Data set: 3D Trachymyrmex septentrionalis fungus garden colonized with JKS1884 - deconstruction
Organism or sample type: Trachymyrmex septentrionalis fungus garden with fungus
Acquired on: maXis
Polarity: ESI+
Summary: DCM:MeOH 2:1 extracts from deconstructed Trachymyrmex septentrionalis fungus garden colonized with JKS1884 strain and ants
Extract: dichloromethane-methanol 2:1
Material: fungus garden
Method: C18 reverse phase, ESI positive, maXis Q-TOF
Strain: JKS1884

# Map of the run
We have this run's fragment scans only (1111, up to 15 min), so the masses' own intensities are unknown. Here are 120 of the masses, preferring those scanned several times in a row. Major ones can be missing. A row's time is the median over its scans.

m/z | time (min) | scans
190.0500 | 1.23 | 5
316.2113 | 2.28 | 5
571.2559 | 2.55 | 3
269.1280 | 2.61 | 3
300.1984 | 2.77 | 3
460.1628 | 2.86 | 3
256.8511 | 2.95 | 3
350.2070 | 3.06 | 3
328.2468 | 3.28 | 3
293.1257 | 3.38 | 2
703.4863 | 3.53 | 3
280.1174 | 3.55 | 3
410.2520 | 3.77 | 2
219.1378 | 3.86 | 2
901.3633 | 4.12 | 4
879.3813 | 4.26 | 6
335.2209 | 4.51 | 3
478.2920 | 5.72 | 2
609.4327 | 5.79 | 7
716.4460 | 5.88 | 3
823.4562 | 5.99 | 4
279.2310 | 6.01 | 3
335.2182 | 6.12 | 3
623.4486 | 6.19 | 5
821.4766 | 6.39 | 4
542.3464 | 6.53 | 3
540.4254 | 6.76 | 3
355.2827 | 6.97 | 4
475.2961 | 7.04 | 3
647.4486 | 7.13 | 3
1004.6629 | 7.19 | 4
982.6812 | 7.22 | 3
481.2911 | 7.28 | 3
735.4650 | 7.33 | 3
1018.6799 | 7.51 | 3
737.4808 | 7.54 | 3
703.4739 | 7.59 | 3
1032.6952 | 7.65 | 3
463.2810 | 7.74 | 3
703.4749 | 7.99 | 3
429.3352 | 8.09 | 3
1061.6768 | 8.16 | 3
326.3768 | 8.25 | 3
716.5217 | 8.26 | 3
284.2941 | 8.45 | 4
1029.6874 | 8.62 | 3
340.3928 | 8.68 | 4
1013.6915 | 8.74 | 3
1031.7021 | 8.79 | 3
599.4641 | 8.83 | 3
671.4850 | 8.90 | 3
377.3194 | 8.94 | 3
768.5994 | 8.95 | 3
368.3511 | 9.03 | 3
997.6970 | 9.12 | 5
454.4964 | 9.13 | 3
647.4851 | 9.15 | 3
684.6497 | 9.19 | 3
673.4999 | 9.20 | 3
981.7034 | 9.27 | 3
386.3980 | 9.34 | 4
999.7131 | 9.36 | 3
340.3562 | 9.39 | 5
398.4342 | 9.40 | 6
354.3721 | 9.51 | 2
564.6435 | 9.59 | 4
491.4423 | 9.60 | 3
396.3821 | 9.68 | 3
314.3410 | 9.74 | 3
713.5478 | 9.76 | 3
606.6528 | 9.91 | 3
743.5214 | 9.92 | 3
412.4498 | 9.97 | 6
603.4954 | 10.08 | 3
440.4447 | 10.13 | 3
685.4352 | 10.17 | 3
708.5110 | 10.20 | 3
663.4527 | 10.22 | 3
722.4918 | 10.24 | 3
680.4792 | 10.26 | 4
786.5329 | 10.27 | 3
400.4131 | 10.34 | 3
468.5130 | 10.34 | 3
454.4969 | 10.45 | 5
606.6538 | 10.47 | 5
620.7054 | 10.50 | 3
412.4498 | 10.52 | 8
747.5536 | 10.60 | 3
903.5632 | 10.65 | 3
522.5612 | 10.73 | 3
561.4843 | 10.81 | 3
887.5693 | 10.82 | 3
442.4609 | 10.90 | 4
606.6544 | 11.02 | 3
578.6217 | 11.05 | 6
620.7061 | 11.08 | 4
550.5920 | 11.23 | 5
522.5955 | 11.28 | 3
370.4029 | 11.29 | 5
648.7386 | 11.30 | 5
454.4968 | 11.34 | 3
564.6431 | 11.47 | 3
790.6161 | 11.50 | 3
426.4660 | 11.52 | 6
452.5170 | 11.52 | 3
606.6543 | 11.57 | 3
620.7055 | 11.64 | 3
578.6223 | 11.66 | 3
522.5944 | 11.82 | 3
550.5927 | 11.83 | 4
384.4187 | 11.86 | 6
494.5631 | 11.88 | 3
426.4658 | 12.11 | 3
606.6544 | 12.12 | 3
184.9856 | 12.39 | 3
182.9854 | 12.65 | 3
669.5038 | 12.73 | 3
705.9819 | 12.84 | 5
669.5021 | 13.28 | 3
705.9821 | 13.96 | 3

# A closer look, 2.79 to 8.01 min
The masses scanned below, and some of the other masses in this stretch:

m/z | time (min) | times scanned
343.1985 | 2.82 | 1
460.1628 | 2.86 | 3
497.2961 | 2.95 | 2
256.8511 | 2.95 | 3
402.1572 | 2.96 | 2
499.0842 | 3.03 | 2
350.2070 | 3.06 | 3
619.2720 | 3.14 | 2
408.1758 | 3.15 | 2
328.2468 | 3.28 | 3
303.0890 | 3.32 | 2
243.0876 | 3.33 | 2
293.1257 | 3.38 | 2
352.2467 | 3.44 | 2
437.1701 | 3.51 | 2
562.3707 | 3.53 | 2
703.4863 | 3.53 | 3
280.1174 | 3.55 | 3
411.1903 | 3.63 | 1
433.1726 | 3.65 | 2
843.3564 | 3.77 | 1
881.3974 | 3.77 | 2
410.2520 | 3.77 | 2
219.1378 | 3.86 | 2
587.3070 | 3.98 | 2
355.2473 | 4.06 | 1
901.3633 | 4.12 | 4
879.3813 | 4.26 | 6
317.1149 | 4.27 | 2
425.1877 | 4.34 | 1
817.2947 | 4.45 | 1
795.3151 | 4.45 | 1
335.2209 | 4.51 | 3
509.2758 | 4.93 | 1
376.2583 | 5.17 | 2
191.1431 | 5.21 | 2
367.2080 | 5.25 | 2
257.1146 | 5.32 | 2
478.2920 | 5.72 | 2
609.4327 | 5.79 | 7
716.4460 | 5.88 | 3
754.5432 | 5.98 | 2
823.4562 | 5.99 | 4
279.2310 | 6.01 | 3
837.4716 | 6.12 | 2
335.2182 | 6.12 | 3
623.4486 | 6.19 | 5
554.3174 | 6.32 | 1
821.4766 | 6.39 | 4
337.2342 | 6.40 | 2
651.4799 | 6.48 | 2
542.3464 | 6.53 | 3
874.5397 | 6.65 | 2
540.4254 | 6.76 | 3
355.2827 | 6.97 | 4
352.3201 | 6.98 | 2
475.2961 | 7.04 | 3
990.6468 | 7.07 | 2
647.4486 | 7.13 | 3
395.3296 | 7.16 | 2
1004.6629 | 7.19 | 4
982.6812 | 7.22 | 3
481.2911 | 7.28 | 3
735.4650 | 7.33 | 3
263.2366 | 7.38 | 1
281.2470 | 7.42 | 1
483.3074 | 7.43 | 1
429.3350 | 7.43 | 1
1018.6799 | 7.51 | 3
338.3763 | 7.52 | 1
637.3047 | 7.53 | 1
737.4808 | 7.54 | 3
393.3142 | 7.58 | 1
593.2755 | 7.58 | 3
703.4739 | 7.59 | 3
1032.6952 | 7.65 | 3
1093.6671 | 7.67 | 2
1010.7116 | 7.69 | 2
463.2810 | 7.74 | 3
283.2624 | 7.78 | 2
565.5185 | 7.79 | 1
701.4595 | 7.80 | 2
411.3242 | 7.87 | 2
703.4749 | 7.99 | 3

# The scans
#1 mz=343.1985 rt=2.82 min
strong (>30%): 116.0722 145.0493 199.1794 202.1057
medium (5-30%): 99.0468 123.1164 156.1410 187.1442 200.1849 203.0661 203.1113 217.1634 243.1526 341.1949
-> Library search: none. Formula: undetermined. By mass alone: 123.1164 C9H15+.

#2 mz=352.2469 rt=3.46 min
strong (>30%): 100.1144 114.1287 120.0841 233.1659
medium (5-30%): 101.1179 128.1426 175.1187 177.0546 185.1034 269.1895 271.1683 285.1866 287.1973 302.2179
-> Ion formula probably C20H34NO4+. This scan alone may not settle the call.

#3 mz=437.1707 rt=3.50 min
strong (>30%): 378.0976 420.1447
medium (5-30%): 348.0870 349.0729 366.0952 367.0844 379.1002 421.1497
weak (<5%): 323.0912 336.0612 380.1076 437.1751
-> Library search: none. Candidate ion formulas, none certain: C24H25N2O6+ 0.89; C16H29N4O8S+ 0.08. If C24H25N2O6+: fragments: 420.1447 C24H22NO6+, 378.0976 C21H16NO6+, 349.0729 C20H13O6+, 348.0870 C20H14NO5+. Mass differences fit NH3 to 420.1447, C3H9N to 378.0976.

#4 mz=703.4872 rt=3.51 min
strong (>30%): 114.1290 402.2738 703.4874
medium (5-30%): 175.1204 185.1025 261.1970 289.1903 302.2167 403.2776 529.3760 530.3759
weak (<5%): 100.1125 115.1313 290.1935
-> Ion formula probably C36H63N8O6+.
Candidates for C36H62N8O6 [M+H]+, with the chance of each:
  CCC(C)C(C(=O)NC(CCCN=C(N)N)C(=O)O)N(C)C(=O)C(CC(C)C)NC(=O)C(Cc1ccccc1)NC(=O)C(CC(C)C)N(C)C 17%
  not listed 83%
Assigned peaks:
  100.1125: C6H14N+
  114.1290: C7H16N+
  175.1204: C6H15N4O2+
  261.1970: C16H25N2O+
  289.1903: C13H21N8+
  529.3760: C30H49N4O4+
  703.4874: C36H63N8O6+ precursor

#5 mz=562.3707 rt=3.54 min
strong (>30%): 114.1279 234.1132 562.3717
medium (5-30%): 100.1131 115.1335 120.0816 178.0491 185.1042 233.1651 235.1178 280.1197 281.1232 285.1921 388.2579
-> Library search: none. Formula: undetermined. By mass alone: 120.0816 C8H10N+, 114.1279 C7H16N+, 100.1131 C6H14N+.

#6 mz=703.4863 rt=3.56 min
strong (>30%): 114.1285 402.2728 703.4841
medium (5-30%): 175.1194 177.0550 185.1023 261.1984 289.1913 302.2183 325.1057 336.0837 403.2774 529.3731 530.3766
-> Ion formula probably C36H63N8O6+.
Candidates for C36H62N8O6 [M+H]+, with the chance of each:
  CCC(C)C(C(=O)NC(CCCN=C(N)N)C(=O)O)N(C)C(=O)C(CC(C)C)NC(=O)C(Cc1ccccc1)NC(=O)C(CC(C)C)N(C)C 16%
  not listed 84%
Assigned peaks:
  114.1285: C7H16N+
  175.1194: C6H15N4O2+
  177.0550: C10H9O3+
  261.1984: C16H25N2O+
  289.1913: C17H25N2O2+
  325.1057: C15H13N6O3+
  402.2728: C18H36N5O5+
  529.3731: C25H49N6O6+
  703.4841: C36H63N8O6+ precursor

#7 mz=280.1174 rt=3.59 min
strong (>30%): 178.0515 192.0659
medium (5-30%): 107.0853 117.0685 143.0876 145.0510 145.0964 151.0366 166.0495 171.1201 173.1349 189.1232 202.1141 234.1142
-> Likely formula C14H17NO5 ([M+H]+, ion C14H18NO5+).
Assigned peaks:
  107.0853: C8H11+
  166.0495: C8H8NO3+
  178.0515: C9H8NO3+
  192.0659: C10H10NO3+
  234.1142: C13H16NO3+

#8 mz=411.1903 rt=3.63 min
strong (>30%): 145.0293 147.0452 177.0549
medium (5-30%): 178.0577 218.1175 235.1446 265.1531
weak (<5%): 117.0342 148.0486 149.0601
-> [M+H]+ of C23H26N2O5, probably COc1cc(C=CC(=O)NCCCCNC(=O)C=Cc2ccc(O)cc2)ccc1O. Likely class: Cinnamic acids and derivatives.
Candidates for C23H26N2O5 [M+H]+, with the chance of each:
  COc1cc(C=CC(=O)NCCCCNC(=O)C=Cc2ccc(O)cc2)ccc1O 73%
  Coumaroyl feruloylputrescine, COc1cc(C=CC(=O)N(CCCCN)C(=O)C=Cc2ccc(O)cc2)ccc1O 4%
  not listed 23%
Assigned peaks:
  117.0342: C8H5O+
  145.0293: C9H5O2+
  147.0452: C9H7O2+ coumaroyl acylium
  149.0601: C9H9O2+
  177.0549: C10H9O3+ feruloyl acylium
  218.1175: C13H16NO2+
  235.1446: C13H19N2O2+

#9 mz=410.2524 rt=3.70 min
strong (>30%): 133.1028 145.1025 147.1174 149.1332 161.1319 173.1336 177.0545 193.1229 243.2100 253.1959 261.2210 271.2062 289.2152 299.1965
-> Ion formula probably C22H36NO6+.
Assigned peaks:
  145.1025: C11H13+
  147.1174: C11H15+
  149.1332: C11H17+
  173.1336: C13H17+
  177.0545: C10H9O3+
  193.1229: C12H17O2+
  253.1959: C19H25+
  261.2210: C18H29O+
  271.2062: C19H27O+

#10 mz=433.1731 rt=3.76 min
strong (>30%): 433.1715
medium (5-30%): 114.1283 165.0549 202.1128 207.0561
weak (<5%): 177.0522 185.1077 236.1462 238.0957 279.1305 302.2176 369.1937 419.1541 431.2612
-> Comes out with scan 8, and together they fit one molecule, C23H26N2O5, as [M+H]+ there and [M+Na]+ here. From this scan alone: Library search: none. Formula: undetermined. By mass alone: 114.1283 C7H16N+.

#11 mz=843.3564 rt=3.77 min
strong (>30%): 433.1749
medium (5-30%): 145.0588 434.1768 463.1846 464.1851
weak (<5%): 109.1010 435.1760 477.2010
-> Ion formula probably C46H52N4NaO10+.
Assigned peaks:
  145.0588: C3H10N2NaO3+

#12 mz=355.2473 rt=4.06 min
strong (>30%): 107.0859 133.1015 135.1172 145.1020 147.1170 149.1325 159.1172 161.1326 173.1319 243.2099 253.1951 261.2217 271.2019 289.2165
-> Likely formula C20H34O5 ([M+H]+, ion C20H35O5+).
Assigned peaks:
  107.0859: C8H11+
  133.1015: C10H13+
  135.1172: C10H15+
  145.1020: C11H13+
  147.1170: C11H15+
  149.1325: C11H17+
  159.1172: C12H15+
  161.1326: C12H17+
  253.1951: C19H25+
  261.2217: C18H29O+
  289.2165: C19H29O2+

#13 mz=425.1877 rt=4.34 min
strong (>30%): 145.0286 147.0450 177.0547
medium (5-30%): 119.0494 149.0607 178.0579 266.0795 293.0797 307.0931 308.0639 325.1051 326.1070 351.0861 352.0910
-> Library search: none. Formula: undetermined.

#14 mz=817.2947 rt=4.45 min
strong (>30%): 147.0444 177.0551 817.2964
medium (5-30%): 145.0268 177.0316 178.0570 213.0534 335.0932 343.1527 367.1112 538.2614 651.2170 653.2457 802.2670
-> Ion formula probably C44H46N2NaO12+. This ion alone may not settle the call.
Assigned peaks:
  145.0268: C7H6NaO2+
  147.0444: C9H7O2+
  177.0316: C11H6NaO+
  177.0551: C10H9O3+
  213.0534: C11H10NaO3+
  817.2964: C44H46N2NaO12+ precursor

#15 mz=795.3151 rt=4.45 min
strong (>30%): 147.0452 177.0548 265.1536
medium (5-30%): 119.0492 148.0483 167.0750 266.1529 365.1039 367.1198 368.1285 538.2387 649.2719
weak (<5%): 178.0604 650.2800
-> Ion formula probably C44H47N2O12+.
Assigned peaks:
  119.0492: C8H7O+
  147.0452: C9H7O2+
  177.0548: C10H9O3+
  365.1039: C21H17O6+
  367.1198: C21H19O6+
  368.1285: C24H18NO3+
  538.2387: C37H32NO3+
  649.2719: C42H37N2O5+

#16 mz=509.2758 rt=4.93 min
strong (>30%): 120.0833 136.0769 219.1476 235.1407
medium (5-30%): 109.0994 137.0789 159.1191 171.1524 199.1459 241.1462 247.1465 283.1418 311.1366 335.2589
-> Ion formula probably C28H37N4O5+. Likely class: Carboxylic acids and derivatives.
Assigned peaks:
  136.0769: C8H10NO+
  199.1459: C10H19N2O2+
  235.1407: C8H19N4O4+
  241.1462: C14H17N4+
  283.1418: C12H19N4O4+
  311.1366: C13H19N4O5+

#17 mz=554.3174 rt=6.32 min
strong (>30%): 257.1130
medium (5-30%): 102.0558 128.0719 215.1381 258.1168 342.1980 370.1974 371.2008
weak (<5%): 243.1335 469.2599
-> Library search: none. Formula: undetermined. By mass alone: 128.0719 C6H10NO2+, 102.0558 C4H8NO2+.

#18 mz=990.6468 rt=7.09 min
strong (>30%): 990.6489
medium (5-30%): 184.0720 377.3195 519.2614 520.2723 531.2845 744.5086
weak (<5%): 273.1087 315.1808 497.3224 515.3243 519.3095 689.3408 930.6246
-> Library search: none. Formula: undetermined.

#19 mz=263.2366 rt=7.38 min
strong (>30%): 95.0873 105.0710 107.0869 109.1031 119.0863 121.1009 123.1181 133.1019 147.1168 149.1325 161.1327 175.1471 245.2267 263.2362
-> Ion formula C18H31O+; adduct and structure open. Likely class: Fatty Acyls.
Assigned peaks:
  105.0710: C8H9+
  107.0869: C8H11+
  119.0863: C9H11+
  121.1009: C9H13+
  123.1181: C9H15+
  133.1019: C10H13+
  147.1168: C11H15+
  149.1325: C11H17+
  161.1327: C12H17+
  245.2267: C18H29+
  263.2362: C18H31O+ precursor

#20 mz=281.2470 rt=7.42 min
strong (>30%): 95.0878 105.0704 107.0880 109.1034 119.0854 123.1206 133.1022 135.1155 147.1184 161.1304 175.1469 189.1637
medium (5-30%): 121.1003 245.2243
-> Ion formula C18H33O2+; adduct and structure open. This scan alone may not settle the call. Some main peaks are unassigned, so the spectrum may be mixed.

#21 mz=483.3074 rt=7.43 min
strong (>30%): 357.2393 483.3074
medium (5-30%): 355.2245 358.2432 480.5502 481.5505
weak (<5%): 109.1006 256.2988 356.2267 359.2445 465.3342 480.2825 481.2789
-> Likely formula C28H44O5 ([M+Na]+, ion C28H44NaO5+). Likely class: Prenol lipids.
Candidates for C28H44O5 [M+Na]+, with the chance of each:
  Chaxine D, CC(C)C(C)CCC(C)C1CCC2C(=CC(=O)OC3(C)CCC(O)CC3=O)C(=O)CCC21C 41%
  not listed 59%
Assigned peaks:
  109.1006: C8H13+
  355.2245: C21H32NaO3+
  357.2393: C21H34NaO3+
  483.3074: C28H44NaO5+ precursor

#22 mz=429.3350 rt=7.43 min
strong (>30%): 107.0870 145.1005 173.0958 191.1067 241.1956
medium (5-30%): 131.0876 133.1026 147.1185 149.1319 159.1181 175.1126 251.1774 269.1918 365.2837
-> Ion formula C28H45O3+; adduct and structure open. This scan alone may not settle the call.

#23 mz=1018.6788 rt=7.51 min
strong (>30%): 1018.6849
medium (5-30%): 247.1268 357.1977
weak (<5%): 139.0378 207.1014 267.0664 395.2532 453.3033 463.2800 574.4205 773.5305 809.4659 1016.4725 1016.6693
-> Ion formula probably C53H92N7O12+.
Assigned peaks:
  139.0378: C5H5N3O2+•
  207.1014: C12H15O3+
  809.4659: C39H65N6O12+
  1018.6849: C53H92N7O12+ precursor

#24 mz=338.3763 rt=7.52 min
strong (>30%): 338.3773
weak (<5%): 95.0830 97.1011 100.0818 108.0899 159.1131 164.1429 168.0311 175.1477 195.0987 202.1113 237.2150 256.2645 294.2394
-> Ion formula probably C23H48N+. This scan alone may not settle the call.

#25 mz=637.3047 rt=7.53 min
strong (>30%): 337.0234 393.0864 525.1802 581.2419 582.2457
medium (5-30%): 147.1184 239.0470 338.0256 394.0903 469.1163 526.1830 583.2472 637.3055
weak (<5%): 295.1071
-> Ion formula probably C33H51O8P2+.
Candidates for C33H50O8P2 [M+H]+, with the chance of each:
  CC(C)(C)c1ccc(OP2(=O)OCC3(CO2)COP(=O)(Oc2ccc(C(C)(C)C)cc2C(C)(C)C)OC3)c(C(C)(C)C)c1 47%
  not listed 53%
Assigned peaks:
  239.0470: C11H12O4P+
  337.0234: C11H15O8P2+
  393.0864: C15H23O8P2+
  525.1802: C25H35O8P2+
  581.2419: C29H43O8P2+
  637.3055: C33H51O8P2+ precursor

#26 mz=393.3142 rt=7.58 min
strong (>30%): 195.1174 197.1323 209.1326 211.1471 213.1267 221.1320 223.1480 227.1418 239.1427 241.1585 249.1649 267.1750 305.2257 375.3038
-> Ion formula probably C28H41O+.
Assigned peaks:
  195.1174: C15H15+
  197.1323: C15H17+
  209.1326: C16H17+
  221.1320: C17H17+
  223.1480: C17H19+
  239.1427: C17H19O+
  241.1585: C17H21O+
  249.1649: C19H21+
  267.1750: C19H23O+
  305.2257: C23H29+
  375.3038: C28H39+

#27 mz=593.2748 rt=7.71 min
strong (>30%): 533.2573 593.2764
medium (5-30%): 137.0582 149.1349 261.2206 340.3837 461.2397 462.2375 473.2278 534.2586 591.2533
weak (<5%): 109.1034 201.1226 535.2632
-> Ion formula probably C32H42NaO9+. This scan alone may not settle the call.
Assigned peaks:
  137.0582: C6H10NaO2+
  261.2206: C16H30NaO+
  462.2375: C27H35NaO5+•
  533.2573: C32H37O7+
  593.2764: C32H42NaO9+ precursor

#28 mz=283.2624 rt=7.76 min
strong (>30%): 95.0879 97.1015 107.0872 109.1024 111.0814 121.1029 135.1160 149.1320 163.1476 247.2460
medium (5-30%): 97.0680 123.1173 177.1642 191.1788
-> Ion formula probably C18H35O2+. This scan alone may not settle the call. Some main peaks are unassigned, so the spectrum may be mixed.

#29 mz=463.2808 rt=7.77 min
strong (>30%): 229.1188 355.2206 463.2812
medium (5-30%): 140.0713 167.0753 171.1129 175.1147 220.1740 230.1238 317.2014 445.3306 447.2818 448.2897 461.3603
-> Ion formula probably C28H40NaO4+. This scan alone may not settle the call.

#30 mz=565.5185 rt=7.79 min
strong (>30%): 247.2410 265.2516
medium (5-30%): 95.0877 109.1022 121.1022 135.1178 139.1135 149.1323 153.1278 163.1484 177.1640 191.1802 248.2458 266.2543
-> Ion formula C36H69O4+; adduct and structure open.

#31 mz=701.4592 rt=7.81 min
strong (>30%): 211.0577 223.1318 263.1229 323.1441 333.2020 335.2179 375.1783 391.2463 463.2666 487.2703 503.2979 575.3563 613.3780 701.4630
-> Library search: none. Candidate ion formulas, none certain: C43H59F2N4O2+ 0.20.

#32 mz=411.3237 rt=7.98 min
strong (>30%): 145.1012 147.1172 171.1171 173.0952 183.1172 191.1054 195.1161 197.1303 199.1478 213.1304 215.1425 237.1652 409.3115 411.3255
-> Ion formula probably C28H43O2+. This scan alone may not settle the call.

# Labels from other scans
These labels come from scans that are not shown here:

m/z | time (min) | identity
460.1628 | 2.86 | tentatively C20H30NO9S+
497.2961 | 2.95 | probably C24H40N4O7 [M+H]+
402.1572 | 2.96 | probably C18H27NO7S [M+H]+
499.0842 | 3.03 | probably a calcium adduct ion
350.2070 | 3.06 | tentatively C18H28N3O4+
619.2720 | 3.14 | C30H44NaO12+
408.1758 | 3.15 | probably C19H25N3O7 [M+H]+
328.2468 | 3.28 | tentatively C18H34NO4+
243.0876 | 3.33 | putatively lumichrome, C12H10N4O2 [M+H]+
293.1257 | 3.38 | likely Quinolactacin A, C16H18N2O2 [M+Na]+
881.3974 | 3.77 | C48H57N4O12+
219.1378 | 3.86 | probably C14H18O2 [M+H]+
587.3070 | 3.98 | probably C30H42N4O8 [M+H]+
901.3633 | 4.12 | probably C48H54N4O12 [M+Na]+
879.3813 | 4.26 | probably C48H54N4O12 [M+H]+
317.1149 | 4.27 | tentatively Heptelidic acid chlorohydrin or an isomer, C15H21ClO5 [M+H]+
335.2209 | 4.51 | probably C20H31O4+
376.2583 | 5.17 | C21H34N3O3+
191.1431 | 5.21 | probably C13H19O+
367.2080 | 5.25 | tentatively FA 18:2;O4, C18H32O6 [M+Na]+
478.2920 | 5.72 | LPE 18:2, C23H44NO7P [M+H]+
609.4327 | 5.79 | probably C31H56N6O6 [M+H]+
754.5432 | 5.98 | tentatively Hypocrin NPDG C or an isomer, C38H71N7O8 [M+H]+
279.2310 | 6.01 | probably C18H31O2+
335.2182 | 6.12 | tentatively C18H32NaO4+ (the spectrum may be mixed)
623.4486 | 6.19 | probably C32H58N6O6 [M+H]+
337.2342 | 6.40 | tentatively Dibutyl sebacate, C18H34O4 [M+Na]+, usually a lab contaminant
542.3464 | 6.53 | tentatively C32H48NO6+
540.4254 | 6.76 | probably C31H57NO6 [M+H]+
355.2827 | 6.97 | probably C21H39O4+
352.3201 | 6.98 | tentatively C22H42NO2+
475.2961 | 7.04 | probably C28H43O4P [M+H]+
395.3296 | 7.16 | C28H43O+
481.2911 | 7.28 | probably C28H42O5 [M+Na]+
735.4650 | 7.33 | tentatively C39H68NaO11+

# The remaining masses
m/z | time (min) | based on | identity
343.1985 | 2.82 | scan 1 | unknown
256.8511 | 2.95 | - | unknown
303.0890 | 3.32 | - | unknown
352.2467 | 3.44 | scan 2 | tentatively C20H34NO4+
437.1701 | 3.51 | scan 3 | unknown
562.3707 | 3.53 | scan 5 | unknown
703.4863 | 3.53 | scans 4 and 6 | tentatively C36H63N8O6+
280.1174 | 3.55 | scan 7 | probably C14H17NO5 [M+H]+
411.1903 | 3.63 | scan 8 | likely COc1cc(C=CC(=O)NCCCCNC(=O)C=Cc2ccc(O)cc2)ccc1O, C23H26N2O5 [M+H]+
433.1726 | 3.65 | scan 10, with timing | probably [M+Na]+ of the molecule that gives 411.1903 (C23H26N2O5)
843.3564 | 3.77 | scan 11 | tentatively C46H52N4NaO10+
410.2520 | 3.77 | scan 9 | tentatively C22H36NO6+
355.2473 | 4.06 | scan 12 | probably C20H34O5 [M+H]+
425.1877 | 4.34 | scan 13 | unknown
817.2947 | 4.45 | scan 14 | tentatively C44H46N2NaO12+
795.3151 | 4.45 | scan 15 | tentatively C44H47N2O12+
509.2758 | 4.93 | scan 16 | tentatively C28H37N4O5+
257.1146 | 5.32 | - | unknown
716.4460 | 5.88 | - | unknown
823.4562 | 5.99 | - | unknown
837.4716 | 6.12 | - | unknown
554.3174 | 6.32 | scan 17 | unknown
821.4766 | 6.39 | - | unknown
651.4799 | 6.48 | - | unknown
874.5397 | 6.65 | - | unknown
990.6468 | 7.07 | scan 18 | unknown
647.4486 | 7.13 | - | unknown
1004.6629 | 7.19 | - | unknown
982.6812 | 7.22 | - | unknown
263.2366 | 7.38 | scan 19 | C18H31O+
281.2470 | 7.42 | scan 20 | probably C18H33O2+ (the spectrum may be mixed)
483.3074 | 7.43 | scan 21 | probably C28H44O5 [M+Na]+
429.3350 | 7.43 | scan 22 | probably C28H45O3+
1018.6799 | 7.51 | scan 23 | tentatively C53H92N7O12+
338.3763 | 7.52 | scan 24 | tentatively C23H48N+
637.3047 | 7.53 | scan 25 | tentatively C33H51O8P2+
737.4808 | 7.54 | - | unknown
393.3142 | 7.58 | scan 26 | tentatively C28H41O+
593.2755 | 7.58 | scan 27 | tentatively C32H42NaO9+
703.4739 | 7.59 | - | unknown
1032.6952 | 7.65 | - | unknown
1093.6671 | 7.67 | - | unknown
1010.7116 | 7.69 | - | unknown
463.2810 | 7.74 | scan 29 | tentatively C28H40NaO4+
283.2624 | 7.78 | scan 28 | tentatively C18H35O2+ (the spectrum may be mixed)
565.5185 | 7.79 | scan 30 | probably C36H69O4+
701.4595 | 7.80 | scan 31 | unknown
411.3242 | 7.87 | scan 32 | tentatively C28H43O2+
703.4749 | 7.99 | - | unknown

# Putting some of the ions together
- At 3.63 min, 2 masses probably come from one molecule, likely COc1cc(C=CC(=O)NCCCCNC(=O)C=Cc2ccc(O)cc2)ccc1O (C23H26N2O5): 411.1903 [M+H]+ and 433.1726 [M+Na]+.